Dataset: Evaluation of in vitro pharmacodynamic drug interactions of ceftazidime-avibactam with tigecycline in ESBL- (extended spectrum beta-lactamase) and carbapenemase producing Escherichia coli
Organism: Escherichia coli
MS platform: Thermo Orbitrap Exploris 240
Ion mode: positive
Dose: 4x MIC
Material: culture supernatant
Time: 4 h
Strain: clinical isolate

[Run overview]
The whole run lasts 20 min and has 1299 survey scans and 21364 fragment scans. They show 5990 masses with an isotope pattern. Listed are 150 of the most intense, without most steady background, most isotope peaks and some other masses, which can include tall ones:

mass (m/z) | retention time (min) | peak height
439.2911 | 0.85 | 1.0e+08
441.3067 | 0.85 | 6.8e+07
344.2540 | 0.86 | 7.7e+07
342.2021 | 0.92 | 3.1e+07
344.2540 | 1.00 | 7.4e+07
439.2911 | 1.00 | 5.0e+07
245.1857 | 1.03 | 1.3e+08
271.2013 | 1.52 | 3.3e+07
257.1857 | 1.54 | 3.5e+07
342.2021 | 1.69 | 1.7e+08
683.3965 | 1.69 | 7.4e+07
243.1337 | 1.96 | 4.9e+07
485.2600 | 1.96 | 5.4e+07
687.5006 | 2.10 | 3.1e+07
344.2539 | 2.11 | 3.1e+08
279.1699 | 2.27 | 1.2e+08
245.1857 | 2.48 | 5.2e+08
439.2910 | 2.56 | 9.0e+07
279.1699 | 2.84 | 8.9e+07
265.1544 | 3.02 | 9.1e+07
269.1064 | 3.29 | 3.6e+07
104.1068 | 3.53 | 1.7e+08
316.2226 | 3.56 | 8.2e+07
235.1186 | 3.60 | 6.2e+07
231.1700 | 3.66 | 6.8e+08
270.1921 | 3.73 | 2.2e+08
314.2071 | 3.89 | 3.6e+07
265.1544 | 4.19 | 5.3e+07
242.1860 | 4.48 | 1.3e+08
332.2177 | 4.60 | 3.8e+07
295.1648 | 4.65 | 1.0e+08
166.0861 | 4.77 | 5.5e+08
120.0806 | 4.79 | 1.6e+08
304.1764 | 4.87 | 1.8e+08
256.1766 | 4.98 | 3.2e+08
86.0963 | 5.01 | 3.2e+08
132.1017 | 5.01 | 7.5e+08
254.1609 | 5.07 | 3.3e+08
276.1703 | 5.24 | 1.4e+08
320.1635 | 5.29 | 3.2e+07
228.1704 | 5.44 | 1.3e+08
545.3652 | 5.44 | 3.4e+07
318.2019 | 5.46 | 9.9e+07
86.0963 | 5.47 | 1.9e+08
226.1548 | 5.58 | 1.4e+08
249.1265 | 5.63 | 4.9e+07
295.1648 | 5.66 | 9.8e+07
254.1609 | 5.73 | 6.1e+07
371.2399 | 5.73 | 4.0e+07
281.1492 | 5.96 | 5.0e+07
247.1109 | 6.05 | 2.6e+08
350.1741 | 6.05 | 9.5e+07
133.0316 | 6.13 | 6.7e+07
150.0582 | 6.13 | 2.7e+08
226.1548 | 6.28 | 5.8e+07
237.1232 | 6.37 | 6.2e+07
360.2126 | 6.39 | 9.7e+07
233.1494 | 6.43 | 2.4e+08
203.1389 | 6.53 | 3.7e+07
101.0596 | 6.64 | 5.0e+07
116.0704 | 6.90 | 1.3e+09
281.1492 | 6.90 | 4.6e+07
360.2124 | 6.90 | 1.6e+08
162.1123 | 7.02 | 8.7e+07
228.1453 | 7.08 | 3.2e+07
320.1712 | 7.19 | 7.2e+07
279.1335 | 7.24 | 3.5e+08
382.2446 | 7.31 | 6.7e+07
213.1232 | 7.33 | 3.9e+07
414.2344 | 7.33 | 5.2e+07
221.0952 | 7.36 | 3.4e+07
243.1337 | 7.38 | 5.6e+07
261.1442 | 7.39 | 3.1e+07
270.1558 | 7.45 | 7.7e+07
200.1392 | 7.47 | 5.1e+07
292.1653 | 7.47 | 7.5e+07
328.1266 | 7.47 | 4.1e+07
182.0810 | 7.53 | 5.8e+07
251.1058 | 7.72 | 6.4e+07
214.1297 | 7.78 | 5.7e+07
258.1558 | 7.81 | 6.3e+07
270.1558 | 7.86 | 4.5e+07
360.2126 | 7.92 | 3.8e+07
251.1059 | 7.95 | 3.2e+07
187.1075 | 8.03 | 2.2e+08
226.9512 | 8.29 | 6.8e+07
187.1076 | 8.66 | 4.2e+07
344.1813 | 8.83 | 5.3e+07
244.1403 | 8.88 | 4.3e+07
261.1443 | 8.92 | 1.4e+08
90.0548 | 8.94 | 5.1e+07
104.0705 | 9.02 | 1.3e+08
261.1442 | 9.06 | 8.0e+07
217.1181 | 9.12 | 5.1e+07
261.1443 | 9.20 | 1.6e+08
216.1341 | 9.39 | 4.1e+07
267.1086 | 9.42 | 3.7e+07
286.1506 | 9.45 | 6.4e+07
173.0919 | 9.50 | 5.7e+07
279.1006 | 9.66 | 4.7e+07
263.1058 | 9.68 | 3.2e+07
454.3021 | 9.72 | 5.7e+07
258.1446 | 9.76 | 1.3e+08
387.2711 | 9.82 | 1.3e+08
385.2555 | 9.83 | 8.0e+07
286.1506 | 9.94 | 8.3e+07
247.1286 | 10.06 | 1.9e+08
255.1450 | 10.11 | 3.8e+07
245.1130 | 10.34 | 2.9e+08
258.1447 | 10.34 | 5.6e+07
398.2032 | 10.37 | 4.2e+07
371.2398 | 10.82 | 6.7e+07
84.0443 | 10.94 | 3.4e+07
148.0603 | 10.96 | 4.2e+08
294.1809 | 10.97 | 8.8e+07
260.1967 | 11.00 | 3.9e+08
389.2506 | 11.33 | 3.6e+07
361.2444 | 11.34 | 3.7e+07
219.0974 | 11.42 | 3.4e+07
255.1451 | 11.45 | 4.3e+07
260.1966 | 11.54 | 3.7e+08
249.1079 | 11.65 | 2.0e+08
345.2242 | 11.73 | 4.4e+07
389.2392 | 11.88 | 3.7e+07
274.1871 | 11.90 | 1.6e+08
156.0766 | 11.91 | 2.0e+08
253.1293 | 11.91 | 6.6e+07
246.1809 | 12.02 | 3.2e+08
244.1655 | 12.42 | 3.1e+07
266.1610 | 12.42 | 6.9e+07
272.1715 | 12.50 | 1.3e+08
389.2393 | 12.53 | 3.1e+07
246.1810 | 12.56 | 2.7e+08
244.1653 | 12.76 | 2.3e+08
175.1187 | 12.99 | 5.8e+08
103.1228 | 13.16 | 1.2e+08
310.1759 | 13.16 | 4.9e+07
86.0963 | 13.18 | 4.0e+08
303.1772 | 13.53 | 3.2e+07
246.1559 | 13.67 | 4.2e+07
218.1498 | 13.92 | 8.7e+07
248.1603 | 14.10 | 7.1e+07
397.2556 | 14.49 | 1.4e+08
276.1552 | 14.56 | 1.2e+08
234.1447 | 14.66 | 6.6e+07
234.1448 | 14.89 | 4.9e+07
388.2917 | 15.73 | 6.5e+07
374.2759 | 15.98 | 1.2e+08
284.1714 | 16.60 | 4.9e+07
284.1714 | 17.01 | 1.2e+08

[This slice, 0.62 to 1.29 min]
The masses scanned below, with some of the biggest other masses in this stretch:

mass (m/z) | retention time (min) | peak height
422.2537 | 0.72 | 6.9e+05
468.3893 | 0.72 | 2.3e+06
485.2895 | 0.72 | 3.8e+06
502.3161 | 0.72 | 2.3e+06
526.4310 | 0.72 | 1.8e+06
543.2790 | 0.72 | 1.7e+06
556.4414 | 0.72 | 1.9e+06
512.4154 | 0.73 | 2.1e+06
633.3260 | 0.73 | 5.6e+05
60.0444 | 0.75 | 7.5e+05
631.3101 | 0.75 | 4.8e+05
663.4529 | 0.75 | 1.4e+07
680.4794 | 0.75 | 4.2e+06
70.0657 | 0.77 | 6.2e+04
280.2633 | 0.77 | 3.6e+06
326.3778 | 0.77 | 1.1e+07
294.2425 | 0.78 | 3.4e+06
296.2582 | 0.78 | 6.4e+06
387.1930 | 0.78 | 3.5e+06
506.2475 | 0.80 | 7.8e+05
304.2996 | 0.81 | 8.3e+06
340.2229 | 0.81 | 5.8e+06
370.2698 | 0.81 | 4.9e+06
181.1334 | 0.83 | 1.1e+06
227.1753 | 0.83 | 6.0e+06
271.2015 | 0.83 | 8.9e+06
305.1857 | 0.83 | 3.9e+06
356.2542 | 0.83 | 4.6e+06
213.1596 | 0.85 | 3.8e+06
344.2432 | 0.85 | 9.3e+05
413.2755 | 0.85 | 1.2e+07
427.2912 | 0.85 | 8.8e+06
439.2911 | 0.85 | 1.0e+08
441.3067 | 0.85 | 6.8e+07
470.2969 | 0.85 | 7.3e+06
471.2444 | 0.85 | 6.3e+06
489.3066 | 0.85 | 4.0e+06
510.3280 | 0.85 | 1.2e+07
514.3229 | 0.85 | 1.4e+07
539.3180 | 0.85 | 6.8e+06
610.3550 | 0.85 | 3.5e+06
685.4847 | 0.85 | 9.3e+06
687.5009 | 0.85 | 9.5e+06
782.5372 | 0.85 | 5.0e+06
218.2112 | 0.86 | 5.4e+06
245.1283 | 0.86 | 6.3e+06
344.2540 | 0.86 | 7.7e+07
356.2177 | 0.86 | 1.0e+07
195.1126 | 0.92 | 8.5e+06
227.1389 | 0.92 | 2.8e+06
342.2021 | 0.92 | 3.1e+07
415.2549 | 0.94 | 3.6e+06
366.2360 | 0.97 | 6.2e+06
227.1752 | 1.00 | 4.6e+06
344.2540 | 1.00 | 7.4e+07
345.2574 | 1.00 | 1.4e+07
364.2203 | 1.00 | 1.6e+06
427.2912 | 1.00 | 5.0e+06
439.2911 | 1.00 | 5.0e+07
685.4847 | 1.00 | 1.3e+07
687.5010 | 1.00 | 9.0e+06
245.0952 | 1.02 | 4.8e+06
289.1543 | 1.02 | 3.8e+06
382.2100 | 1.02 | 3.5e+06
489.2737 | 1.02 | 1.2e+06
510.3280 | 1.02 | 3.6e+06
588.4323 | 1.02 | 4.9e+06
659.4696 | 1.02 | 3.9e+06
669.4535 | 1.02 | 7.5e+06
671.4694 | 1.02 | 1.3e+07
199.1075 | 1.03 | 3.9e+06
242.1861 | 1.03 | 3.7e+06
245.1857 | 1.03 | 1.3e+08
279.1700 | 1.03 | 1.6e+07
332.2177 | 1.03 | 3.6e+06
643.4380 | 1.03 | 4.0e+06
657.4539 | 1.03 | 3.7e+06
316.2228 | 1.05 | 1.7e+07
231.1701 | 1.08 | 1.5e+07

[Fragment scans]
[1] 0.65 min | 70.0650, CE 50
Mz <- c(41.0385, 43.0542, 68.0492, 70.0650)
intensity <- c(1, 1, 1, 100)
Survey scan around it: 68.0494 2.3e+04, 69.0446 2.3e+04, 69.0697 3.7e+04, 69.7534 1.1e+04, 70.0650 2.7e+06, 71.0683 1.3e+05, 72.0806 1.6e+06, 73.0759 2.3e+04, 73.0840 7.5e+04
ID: Composition C4H8N+; not identified further. May be an in-source fragment. Estimated probability 0.99.
Peak assignments: m/z 41.0385 C3H5+; m/z 43.0542 C3H7+; m/z 70.0650 precursor

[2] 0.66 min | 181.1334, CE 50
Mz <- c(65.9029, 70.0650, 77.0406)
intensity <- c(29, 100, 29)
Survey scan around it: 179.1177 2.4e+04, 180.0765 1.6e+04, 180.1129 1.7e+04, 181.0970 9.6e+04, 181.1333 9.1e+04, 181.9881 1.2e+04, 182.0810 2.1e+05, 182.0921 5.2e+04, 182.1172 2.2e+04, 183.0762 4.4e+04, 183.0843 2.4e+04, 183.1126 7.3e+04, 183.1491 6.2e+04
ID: Likely formula C10H16N2O ([M+H]+, ion C10H17N2O+). Estimated probability 0.79. The spectrum may be mixed.
Peak assignments: m/z 70.0650 C4H8N+

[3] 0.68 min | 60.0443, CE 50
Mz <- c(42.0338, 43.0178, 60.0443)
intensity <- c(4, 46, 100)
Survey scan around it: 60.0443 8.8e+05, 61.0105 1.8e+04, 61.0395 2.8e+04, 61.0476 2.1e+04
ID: Composition C2H6NO+; not identified further. Estimated probability 1.00. Class: Carboximidic acids and derivatives.
Peak assignments: m/z 42.0338 C2H4N+; m/z 43.0178 C2H3O+; m/z 60.0443 precursor

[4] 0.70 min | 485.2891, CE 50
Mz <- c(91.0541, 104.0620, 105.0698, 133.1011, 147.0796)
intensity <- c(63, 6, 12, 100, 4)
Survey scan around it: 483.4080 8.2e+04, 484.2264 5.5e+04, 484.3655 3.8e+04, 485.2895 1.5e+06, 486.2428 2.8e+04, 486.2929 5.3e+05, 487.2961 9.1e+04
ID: [M+H]+ of C29H40O6, probably CCCc1ccc(C2OC(C(O)CO)C3OC(c4ccc(CCC)cc4)OC(CCC)C3O2)cc1. Estimated probability 0.87. Class: Benzene and substituted derivatives.
Peak assignments: m/z 91.0541 C7H7+ benzyl/tropylium; m/z 105.0698 C8H9+; m/z 133.1011 C10H13+
Ranked candidates for C29H40O6 [M+H]+: 0.87 CCCc1ccc(C2OC(C(O)CO)C3OC(c4ccc(CCC)cc4)OC(CCC)C3O2)cc1; 0.13 other

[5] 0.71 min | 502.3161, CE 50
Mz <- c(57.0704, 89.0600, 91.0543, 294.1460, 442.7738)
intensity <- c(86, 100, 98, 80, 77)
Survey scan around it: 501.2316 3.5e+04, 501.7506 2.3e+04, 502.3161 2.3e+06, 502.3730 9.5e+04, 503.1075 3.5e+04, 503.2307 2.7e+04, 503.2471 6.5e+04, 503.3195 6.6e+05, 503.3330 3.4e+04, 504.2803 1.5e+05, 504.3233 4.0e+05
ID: [M+NH4]+ of C29H40O6; best candidate, uncertain: CCCc1ccc(C2OC(C(O)CO)C3OC(c4ccc(CCC)cc4)OC(CCC)C3O2)cc1. This scan alone may not settle the call. Estimated probability 0.63.
Peak assignments: m/z 57.0704 C4H9+; m/z 91.0543 C7H7+; m/z 294.1460 C16H22O5+•
Ranked candidates for C29H40O6 [M+NH4]+: 0.63 CCCc1ccc(C2OC(C(O)CO)C3OC(c4ccc(CCC)cc4)OC(CCC)C3O2)cc1; 0.37 other

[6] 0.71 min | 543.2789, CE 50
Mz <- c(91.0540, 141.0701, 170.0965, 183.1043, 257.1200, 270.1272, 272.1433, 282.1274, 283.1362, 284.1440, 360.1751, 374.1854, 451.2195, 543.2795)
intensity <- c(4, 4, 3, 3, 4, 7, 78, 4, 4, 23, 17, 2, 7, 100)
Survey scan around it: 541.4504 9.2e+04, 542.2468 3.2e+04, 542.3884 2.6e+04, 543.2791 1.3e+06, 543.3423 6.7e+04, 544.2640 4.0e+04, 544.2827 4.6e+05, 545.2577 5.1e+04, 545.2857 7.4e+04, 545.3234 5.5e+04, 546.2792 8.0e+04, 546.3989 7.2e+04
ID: Best ion formula, uncertain: C40H35N2+. Estimated probability 0.53.
Peak assignments: m/z 91.0540 C7H7+; m/z 141.0701 C11H9+; m/z 270.1272 C20H16N+; m/z 272.1433 C20H18N+; m/z 282.1274 C21H16N+; m/z 284.1440 C21H18N+; m/z 360.1751 C27H22N+; m/z 543.2795 precursor

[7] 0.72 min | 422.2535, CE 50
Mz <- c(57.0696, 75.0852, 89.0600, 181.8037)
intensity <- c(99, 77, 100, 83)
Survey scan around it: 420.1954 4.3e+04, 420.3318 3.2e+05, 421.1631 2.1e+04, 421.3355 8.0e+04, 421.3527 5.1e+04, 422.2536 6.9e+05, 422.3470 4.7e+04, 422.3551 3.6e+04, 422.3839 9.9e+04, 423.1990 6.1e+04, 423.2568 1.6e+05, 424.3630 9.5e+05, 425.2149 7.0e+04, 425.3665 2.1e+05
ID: Best ion formula, uncertain: C23H36NO6+. Estimated probability 0.78.
Peak assignments: m/z 57.0696 C4H9+

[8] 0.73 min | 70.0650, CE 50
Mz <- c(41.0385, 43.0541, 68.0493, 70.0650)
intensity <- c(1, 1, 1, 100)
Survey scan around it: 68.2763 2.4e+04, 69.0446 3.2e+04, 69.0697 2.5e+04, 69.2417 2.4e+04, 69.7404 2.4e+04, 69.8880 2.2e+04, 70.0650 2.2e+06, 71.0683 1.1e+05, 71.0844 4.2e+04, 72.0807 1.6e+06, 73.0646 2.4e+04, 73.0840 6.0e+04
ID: Composition C4H8N+; not identified further. May be an in-source fragment. Estimated probability 0.99.
Peak assignments: m/z 41.0385 C3H5+; m/z 43.0541 C3H7+; m/z 70.0650 precursor

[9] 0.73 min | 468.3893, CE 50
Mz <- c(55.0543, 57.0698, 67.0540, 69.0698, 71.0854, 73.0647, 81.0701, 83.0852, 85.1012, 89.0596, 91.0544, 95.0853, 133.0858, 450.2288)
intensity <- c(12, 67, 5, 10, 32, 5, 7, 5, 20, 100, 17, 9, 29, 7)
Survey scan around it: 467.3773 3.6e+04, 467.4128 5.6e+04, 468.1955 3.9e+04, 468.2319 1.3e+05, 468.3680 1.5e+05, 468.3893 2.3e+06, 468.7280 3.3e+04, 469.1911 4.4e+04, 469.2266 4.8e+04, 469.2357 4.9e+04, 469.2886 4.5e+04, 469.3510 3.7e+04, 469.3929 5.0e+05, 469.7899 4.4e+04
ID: Tentatively Hexaethylene glycol monododecyl ether, CCCCCCCCCCCCOCCOCCOCCOCCOCCOCCO or a related isomer (C24H50O7, [M+NH4]+). Estimated probability 0.53. Class: Organooxygen compounds.
Peak assignments: m/z 55.0543 C4H7+; m/z 57.0698 C4H9+; m/z 67.0540 C5H7+; m/z 69.0698 C5H9+; m/z 71.0854 C5H11+; m/z 73.0647 C4H9O+; m/z 81.0701 C6H9+; m/z 83.0852 C6H11+; m/z 85.1012 C6H13+; m/z 91.0544 C7H7+; m/z 95.0853 C7H11+

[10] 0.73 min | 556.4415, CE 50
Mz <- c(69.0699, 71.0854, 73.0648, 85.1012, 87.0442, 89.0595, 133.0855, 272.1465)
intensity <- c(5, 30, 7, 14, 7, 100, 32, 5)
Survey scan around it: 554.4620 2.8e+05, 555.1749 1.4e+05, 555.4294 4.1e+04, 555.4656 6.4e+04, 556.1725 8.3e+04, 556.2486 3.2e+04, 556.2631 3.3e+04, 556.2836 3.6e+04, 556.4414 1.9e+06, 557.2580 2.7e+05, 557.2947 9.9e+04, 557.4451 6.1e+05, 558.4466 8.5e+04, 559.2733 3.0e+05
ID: [M+NH4]+ of C28H58O9; probably Octaethylene glycol monododecyl ether, CCCCCCCCCCCCOCCOCCOCCOCCOCCOCCOCCOCCO or a near isomer. Estimated probability 0.73. Class: Organooxygen compounds.
Peak assignments: m/z 69.0699 C5H9+; m/z 71.0854 C5H11+; m/z 73.0648 C4H9O+; m/z 85.1012 C6H13+; m/z 87.0442 C4H7O2+; m/z 89.0595 C4H9O2+; m/z 133.0855 C6H13O3+

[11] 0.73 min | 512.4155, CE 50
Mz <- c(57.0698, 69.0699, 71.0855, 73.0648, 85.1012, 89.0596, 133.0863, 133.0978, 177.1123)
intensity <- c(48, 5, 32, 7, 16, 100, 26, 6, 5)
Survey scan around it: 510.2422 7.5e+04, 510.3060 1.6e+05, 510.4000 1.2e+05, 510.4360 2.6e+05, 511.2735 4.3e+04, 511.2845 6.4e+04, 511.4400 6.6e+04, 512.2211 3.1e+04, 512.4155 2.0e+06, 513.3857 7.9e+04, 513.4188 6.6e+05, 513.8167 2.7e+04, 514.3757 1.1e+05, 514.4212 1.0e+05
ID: Tentatively Dodecylheptaglycol, CCCCCCCCCCCCOCCOCCOCCOCCOCCOCCOCCO or a related isomer (C26H54O8, [M+NH4]+). Estimated probability 0.52. Class: Organooxygen compounds.
Peak assignments: m/z 57.0698 C4H9+; m/z 69.0699 C5H9+; m/z 71.0855 C5H11+; m/z 73.0648 C4H9O+; m/z 85.1012 C6H13+; m/z 89.0596 C4H9O2+; m/z 133.0863 C6H13O3+; m/z 177.1123 C8H17O4+

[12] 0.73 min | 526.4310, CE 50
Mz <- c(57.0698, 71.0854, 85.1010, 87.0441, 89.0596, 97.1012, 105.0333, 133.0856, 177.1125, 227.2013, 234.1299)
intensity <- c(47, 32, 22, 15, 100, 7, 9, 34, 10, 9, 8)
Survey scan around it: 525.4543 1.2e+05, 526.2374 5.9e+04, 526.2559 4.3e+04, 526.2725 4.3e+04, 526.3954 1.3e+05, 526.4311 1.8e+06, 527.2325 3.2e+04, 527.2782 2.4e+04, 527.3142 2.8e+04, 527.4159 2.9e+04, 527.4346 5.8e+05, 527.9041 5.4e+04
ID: Tentatively CCCCCCCCCCCCCOCCOCCOCCOCCOCCOCCOCCO or a related isomer (C27H56O8, [M+NH4]+). Estimated probability 0.68. Class: Organooxygen compounds.
Peak assignments: m/z 57.0698 C4H9+; m/z 71.0854 C5H11+; m/z 85.1010 C6H13+; m/z 87.0441 C4H7O2+; m/z 97.1012 C7H13+; m/z 105.0333 C7H5O+; m/z 227.2013 C14H27O2+

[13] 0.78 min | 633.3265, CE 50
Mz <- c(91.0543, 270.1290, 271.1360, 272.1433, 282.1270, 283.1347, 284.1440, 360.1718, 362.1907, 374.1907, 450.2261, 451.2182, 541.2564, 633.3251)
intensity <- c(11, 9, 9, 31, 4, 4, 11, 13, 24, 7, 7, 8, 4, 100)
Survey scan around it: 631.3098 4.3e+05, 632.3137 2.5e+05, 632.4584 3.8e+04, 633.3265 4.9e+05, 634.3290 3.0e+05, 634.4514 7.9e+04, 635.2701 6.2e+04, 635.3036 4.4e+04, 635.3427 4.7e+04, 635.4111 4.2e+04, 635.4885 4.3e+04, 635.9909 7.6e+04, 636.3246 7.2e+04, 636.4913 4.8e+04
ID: Low-mass fragments fit 91.0543 C7H7+. Often a marker: 91.0543 (benzyl or tropylium); isomers are possible. No confident formula. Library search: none.

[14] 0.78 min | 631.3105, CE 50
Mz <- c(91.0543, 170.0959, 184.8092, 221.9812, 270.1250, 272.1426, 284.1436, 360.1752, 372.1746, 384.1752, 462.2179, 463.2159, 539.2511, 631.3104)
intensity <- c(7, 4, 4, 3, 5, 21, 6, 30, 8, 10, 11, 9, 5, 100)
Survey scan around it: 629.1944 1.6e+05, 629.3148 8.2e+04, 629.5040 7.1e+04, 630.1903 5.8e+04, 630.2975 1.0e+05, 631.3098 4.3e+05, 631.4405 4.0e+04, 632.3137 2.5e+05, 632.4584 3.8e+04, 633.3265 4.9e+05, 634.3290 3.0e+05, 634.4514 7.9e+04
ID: Low-mass fragments fit 170.0959 C12H12N+, 91.0543 C7H7+. Often a marker: 91.0543 (benzyl or tropylium); isomers are possible. No confident formula. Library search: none.

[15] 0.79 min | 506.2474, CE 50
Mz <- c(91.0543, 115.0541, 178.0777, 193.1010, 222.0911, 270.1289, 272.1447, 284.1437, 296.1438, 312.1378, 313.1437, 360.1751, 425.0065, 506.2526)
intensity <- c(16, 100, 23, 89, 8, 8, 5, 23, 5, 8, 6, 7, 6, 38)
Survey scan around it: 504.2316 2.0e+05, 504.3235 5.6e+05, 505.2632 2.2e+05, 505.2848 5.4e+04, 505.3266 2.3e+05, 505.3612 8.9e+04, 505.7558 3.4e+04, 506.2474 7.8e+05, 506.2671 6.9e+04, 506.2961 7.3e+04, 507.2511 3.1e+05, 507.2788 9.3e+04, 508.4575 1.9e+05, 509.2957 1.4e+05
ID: Low-mass fragments fit 115.0541 C9H7+, 91.0543 C7H7+. Often a marker: 91.0543 (benzyl or tropylium); isomers are possible. No confident formula. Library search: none.

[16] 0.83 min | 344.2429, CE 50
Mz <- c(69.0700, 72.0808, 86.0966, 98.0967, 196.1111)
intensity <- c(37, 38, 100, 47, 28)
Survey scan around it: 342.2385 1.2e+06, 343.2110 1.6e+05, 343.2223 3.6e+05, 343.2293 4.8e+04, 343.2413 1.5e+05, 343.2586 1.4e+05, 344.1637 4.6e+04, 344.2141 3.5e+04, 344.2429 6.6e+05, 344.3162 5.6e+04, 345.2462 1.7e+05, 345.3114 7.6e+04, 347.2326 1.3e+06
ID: Best ion formula, uncertain: C18H34NO5+. Estimated probability 0.89.
Peak assignments: m/z 69.0700 C5H9+; m/z 72.0808 C4H10N+; m/z 86.0966 C5H12N+; m/z 98.0967 C6H12N+
Ranked candidates for C18H33NO5 [M+H]+: 0.10 CCC(C)C(NC(=O)CCCCCCCCCCC(=O)O)C(=O)O (in silico); 0.04 CCOCCCC=C(COCC(=O)N1CCCCC1)OCOCC; 0.86 other

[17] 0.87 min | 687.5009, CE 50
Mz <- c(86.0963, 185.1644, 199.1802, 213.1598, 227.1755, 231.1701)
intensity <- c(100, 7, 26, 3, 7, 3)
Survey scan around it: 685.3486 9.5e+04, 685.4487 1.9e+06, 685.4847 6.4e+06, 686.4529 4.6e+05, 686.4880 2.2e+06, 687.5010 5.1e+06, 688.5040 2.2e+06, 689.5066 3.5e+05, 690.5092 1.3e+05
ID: Best ion formula, uncertain: C34H67N6O8+. Estimated probability 0.79.
Peak assignments: m/z 86.0963 C5H12N+; m/z 185.1644 C10H21N2O+; m/z 199.1802 C11H23N2O+; m/z 227.1755 C12H23N2O2+
Ranked candidates for C17H33N3O4 [2M+H]+: 0.10 Leu-Leu-Val, CC(C)CC(N)C(=O)NC(CC(C)C)C(=O)NC(C(=O)O)C(C)C; 0.03 Leu-Ile-Val, CCC(C)C(NC(=O)C(N)CC(C)C)C(=O)NC(C(=O)O)C(C)C; 0.03 Ile-Leu-Val, CCC(C)C(N)C(=O)NC(CC(C)C)C(=O)NC(C(=O)O)C(C)C; 0.84 other

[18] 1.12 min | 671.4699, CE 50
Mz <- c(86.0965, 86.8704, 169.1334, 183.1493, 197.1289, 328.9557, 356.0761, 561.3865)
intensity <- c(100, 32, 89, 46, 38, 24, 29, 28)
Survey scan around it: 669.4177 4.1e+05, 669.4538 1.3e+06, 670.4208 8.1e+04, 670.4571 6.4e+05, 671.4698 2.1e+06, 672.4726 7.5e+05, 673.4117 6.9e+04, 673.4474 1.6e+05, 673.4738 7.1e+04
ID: Low-mass fragments fit 169.1334 C9H17N2O+, 86.0965 C5H12N+. Often a marker: 86.0965 (leucine or isoleucine immonium); isomers are possible. No confident formula. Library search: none.

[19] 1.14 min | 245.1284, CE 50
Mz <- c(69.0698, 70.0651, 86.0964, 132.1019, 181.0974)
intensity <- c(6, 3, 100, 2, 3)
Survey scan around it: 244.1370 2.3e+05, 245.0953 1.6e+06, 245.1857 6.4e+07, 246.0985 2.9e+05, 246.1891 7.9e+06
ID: Tentatively cyclo(L-Phe-D-Pro), O=C1NC(Cc2ccccc2)C(=O)N2CCCC12 or a related isomer (C14H16N2O2, [M+H]+). Estimated probability 0.64. The spectrum may be mixed.
Peak assignments: m/z 69.0698 C5H9+; m/z 86.0964 C5H12N+
Ranked candidates for C14H16N2O2 [M+H]+: 0.44 cyclo(L-Phe-D-Pro), O=C1NC(Cc2ccccc2)C(=O)N2CCCC12; 0.56 other

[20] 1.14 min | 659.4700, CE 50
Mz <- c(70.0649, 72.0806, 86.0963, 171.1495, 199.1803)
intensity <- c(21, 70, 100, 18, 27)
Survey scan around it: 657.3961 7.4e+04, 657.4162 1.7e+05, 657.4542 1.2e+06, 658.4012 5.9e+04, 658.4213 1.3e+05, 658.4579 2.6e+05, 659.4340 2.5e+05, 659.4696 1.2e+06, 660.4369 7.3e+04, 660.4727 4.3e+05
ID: Best ion formula, uncertain: C32H63N6O8+. Estimated probability 0.84.
Peak assignments: m/z 70.0649 C4H8N+; m/z 72.0806 C4H10N+; m/z 86.0963 C5H12N+; m/z 171.1495 C9H19N2O+; m/z 199.1803 C11H23N2O+
Ranked candidates for C16H31N3O4 [2M+H]+: 0.18 Val-Leu-Val, CC(C)CC(NC(=O)C(N)C(C)C)C(=O)NC(C(=O)O)C(C)C; 0.08 Val-Val-Ile, CCC(C)C(NC(=O)C(NC(=O)C(N)C(C)C)C(C)C)C(=O)O; 0.05 Val-Ile-Val, CCC(C)C(NC(=O)C(N)C(C)C)C(=O)NC(C(=O)O)C(C)C; 0.04 Val-Val-Leu, CC(C)CC(NC(=O)C(NC(=O)C(N)C(C)C)C(C)C)C(=O)O; 0.65 other

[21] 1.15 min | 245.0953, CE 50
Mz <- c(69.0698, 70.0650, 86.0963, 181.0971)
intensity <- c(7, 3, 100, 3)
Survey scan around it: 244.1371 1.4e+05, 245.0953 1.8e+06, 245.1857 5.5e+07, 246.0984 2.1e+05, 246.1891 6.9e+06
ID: Likely formula C10H16N2O3S ([M+H]+, ion C10H17N2O3S+). Estimated probability 0.76. Class: Carboxylic acids and derivatives. The spectrum may be mixed.
Peak assignments: m/z 69.0698 C5H9+; m/z 86.0963 C5H12N+
Ranked candidates for C10H16N2O3S [M+H]+: 0.15 Cyclo(L-Pro-OMet), C[S+]([O-])CCC1NC(=O)C2CCCN2C1=O; 0.85 other

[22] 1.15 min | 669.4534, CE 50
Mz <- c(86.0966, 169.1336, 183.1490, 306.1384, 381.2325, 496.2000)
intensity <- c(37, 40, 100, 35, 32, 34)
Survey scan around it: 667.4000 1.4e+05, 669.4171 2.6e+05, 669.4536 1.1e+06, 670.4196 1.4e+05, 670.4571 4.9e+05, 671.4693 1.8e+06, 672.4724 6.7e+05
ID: Best ion formula, uncertain: C33H61N6O8+. This scan alone may not settle the call. Estimated probability 0.71.
Peak assignments: m/z 86.0966 C5H12N+; m/z 169.1336 C9H17N2O+; m/z 183.1490 C10H19N2O+

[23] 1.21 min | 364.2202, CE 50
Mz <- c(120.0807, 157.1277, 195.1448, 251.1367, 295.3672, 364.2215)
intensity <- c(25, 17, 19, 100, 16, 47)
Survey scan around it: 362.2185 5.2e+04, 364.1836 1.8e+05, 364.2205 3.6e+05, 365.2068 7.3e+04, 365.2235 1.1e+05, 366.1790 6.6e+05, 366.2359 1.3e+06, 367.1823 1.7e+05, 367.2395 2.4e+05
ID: Likely formula C17H31N3O4 ([M+Na]+, ion C17H31N3NaO4+). Estimated probability 0.92. Class: Carboxylic acids and derivatives. This scan alone may not settle the call.
Peak assignments: m/z 120.0807 C8H10N+; m/z 251.1367 C11H20N2NaO3+; m/z 364.2215 precursor
Ranked candidates for C17H31N3O4 [M+Na]+: 0.12 diprotin A, CCC(C)C(N)C(=O)N1CCCC1C(=O)NC(C(=O)O)C(C)CC; 0.88 other

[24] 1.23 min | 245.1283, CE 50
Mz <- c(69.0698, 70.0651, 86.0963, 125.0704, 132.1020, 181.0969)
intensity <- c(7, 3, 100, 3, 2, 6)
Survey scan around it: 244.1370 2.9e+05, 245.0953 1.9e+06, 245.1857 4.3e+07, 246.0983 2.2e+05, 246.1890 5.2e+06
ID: Tentatively cyclo(L-Phe-D-Pro), O=C1NC(Cc2ccccc2)C(=O)N2CCCC12 or a related isomer (C14H16N2O2, [M+H]+). Estimated probability 0.64. The spectrum may be mixed.
Peak assignments: m/z 69.0698 C5H9+; m/z 86.0963 C5H12N+; m/z 181.0969 C9H13N2O2+
Ranked candidates for C14H16N2O2 [M+H]+: 0.44 cyclo(L-Phe-D-Pro), O=C1NC(Cc2ccccc2)C(=O)N2CCCC12; 0.56 other

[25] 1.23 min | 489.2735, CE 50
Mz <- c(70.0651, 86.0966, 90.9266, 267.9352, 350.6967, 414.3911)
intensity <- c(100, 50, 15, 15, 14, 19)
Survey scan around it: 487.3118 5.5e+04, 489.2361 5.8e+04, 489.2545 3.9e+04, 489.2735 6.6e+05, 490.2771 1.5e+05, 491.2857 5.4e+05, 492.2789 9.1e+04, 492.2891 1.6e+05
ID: Low-mass fragments fit 86.0966 C5H12N+, 70.0651 C4H8N+. Often a marker: 86.0966 (leucine or isoleucine immonium), 70.0651 (proline immonium); isomers are possible. No confident formula. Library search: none.

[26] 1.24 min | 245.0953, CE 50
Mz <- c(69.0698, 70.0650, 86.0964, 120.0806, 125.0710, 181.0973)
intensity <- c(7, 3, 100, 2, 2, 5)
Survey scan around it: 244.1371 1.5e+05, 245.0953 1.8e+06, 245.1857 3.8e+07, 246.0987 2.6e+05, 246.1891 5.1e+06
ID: Likely formula C10H16N2O3S ([M+H]+, ion C10H17N2O3S+). Estimated probability 0.76. Class: Carboxylic acids and derivatives. The spectrum may be mixed.
Peak assignments: m/z 69.0698 C5H9+; m/z 86.0964 C5H12N+; m/z 181.0973 C9H13N2O2+
Ranked candidates for C10H16N2O3S [M+H]+: 0.15 Cyclo(L-Pro-OMet), C[S+]([O-])CCC1NC(=O)C2CCCN2C1=O; 0.85 other

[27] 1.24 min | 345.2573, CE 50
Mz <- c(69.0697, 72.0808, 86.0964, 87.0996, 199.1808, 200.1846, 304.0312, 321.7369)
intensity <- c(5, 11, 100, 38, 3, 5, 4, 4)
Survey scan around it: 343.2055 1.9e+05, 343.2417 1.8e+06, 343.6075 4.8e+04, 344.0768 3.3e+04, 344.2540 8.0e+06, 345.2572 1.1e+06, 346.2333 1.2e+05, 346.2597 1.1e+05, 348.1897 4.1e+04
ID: Tentatively Leu-Ile-Val, CCC(C)C(NC(=O)C(N)CC(C)C)C(=O)NC(C(=O)O)C(C)C or a related isomer (C17H33N3O4, [M+H]+). The selected precursor is its M+1 isotope peak. Estimated probability 0.51.

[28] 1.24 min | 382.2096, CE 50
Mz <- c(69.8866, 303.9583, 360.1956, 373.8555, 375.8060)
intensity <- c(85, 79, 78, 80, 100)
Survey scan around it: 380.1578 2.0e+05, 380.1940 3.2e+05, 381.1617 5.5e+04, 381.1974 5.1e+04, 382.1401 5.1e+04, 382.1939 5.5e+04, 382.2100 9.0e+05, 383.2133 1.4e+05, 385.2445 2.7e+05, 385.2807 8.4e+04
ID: Composition C17H33KN3O4+; not identified further. Another ion of the same compound would help confirm this. Much of the strong signal is not assigned to this ion.

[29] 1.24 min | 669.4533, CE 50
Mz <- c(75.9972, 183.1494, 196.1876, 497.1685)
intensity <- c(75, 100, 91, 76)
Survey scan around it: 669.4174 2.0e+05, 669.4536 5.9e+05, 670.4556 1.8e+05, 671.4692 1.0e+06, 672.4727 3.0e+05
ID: Best ion formula, uncertain: C33H61N6O8+. This scan alone may not settle the call. Much of the strong signal is not assigned to this ion.

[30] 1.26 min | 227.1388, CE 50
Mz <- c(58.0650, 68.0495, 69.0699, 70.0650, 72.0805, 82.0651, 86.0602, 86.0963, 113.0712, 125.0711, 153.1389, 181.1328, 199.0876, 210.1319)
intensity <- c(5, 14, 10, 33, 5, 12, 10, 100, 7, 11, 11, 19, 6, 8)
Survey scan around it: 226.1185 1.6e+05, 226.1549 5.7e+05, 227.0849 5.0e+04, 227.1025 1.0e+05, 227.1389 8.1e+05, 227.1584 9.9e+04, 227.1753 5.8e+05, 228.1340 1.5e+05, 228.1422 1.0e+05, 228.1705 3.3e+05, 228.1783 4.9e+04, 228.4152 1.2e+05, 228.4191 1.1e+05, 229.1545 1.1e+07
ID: Likely formula C11H18N2O3 ([M+H]+, ion C11H19N2O3+). Estimated probability 0.87. Class: Carboxylic acids and derivatives. The spectrum may be mixed.
Peak assignments: m/z 58.0650 C3H8N+; m/z 68.0495 C4H6N+; m/z 69.0699 C5H9+; m/z 70.0650 C4H8N+; m/z 72.0805 C4H10N+; m/z 82.0651 C5H8N+; m/z 86.0602 C4H8NO+; m/z 86.0963 C5H12N+; m/z 113.0712 C5H9N2O+; m/z 125.0711 C6H9N2O+; m/z 153.1389 C9H17N2+; m/z 181.1328 C10H17N2O+
Ranked candidates for C11H18N2O3 [M+H]+: 0.08 CCC(C)C1NC(=O)C2C(O)CCN2C1=O; 0.05 CCC(C)C1NC(=O)C2CCC(O)N2C1=O; 0.04 cyclo(2-Hydroxy-Pro-Leu), CC(C)CC1NC(=O)C2(O)CCCN2C1=O; 0.04 Staphyloamide A, CCC(C)C1NC(=O)C2(O)CCCN2C1=O; 0.03 CC(C)CC1NC(=O)C2C(O)CCN2C1=O; 0.76 other

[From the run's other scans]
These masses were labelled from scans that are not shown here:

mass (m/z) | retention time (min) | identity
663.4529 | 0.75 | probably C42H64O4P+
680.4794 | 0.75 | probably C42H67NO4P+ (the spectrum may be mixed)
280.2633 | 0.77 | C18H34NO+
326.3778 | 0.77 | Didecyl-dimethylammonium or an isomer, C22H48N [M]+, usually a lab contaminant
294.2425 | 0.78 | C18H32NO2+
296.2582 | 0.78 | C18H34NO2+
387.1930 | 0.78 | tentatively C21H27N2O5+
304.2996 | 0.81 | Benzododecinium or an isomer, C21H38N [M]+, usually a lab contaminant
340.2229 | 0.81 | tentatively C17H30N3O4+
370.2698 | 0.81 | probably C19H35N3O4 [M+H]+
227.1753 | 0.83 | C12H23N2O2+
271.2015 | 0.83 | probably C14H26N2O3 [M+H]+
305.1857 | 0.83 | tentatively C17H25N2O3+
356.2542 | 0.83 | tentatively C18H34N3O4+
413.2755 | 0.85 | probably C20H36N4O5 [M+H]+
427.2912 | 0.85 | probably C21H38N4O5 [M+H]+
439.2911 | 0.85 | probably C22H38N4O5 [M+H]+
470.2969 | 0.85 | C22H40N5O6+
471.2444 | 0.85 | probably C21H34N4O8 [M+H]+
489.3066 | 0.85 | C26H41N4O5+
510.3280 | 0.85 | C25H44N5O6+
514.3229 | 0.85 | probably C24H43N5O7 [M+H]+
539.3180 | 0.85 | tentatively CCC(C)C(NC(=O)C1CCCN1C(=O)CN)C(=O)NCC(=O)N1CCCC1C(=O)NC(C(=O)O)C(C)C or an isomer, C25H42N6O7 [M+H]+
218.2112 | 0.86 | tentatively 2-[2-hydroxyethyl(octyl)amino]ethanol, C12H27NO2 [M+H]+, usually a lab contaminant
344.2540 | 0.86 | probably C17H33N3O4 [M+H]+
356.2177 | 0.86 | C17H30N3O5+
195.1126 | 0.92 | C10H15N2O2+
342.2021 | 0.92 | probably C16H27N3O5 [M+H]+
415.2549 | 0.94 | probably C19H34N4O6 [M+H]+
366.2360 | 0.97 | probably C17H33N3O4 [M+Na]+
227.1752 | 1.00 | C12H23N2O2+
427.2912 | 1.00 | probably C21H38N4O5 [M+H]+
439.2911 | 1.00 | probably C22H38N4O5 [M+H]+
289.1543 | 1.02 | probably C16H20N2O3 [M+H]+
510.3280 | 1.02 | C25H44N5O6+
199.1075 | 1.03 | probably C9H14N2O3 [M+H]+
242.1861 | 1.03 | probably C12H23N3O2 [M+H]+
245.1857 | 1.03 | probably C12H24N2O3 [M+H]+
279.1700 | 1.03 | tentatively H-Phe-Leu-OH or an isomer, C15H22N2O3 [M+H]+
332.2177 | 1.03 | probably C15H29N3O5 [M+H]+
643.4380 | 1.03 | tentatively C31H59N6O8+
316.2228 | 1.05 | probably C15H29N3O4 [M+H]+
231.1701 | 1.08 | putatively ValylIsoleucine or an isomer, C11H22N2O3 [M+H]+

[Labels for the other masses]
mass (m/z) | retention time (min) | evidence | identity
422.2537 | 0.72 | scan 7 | tentatively C23H36NO6+
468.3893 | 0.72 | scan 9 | tentatively Hexaethylene glycol monododecyl ether or an isomer, C24H50O7 [M+NH4]+, usually a lab contaminant
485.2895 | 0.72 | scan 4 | likely CCCc1ccc(C2OC(C(O)CO)C3OC(c4ccc(CCC)cc4)OC(CCC)C3O2)cc1, C29H40O6 [M+H]+
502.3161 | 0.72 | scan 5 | tentatively CCCc1ccc(C2OC(C(O)CO)C3OC(c4ccc(CCC)cc4)OC(CCC)C3O2)cc1, C29H40O6 [M+NH4]+
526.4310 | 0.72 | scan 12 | tentatively CCCCCCCCCCCCCOCCOCCOCCOCCOCCOCCOCCO or an isomer, C27H56O8 [M+NH4]+, usually a lab contaminant
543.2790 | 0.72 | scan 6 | tentatively C40H35N2+
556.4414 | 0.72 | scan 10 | likely Octaethylene glycol monododecyl ether or an isomer, C28H58O9 [M+NH4]+, usually a lab contaminant
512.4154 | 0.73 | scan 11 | tentatively Dodecylheptaglycol or an isomer, C26H54O8 [M+NH4]+, usually a lab contaminant
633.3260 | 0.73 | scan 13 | unknown
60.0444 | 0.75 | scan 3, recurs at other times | C2H6NO+ (perhaps background, or a peak's tail)
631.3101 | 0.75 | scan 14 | unknown
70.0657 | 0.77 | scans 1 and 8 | C4H8N+
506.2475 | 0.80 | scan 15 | unknown
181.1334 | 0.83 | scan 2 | probably C10H16N2O [M+H]+ (the spectrum may be mixed)
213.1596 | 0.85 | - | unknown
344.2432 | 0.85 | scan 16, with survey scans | probably an isotope peak of 343.2417, and not the ion that its scan alone suggests
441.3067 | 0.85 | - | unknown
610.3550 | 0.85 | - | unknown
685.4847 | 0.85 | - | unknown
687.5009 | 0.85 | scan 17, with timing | probably [2M+H]+ of the molecule that gives 344.2540 (C17H33N3O4)
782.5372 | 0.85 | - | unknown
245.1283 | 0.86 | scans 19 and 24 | tentatively cyclo(L-Phe-D-Pro) or an isomer, C14H16N2O2 [M+H]+ (the spectrum may be mixed)
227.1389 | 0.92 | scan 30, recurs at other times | probably C11H18N2O3 [M+H]+ (the spectrum may be mixed) (perhaps background, or a peak's tail)
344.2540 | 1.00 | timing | probably [M+H]+ of the molecule that gives 366.2360 (C17H33N3O4)
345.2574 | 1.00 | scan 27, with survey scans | probably an isotope peak of 344.2540
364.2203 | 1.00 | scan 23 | probably C17H31N3O4 [M+Na]+
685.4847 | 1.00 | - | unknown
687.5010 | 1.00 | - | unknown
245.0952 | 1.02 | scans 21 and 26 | probably C10H16N2O3S [M+H]+ (the spectrum may be mixed)
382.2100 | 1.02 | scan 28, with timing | probably [M+K]+ of the molecule that gives 366.2360 (C17H33N3O4)
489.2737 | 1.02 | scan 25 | unknown
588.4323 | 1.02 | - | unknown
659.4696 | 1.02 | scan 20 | tentatively C32H63N6O8+
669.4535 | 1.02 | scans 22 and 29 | tentatively C33H61N6O8+
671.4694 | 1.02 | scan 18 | unknown
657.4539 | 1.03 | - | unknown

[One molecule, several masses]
- At 0.86 min, 2 masses probably come from one molecule, C17H33N3O4: 344.2540 [M+H]+ and 687.5009 [2M+H]+.
- At 0.97 min, 3 masses probably come from one molecule, C17H33N3O4: 366.2360 [M+Na]+, 344.2540 [M+H]+ and 382.2100 [M+K]+.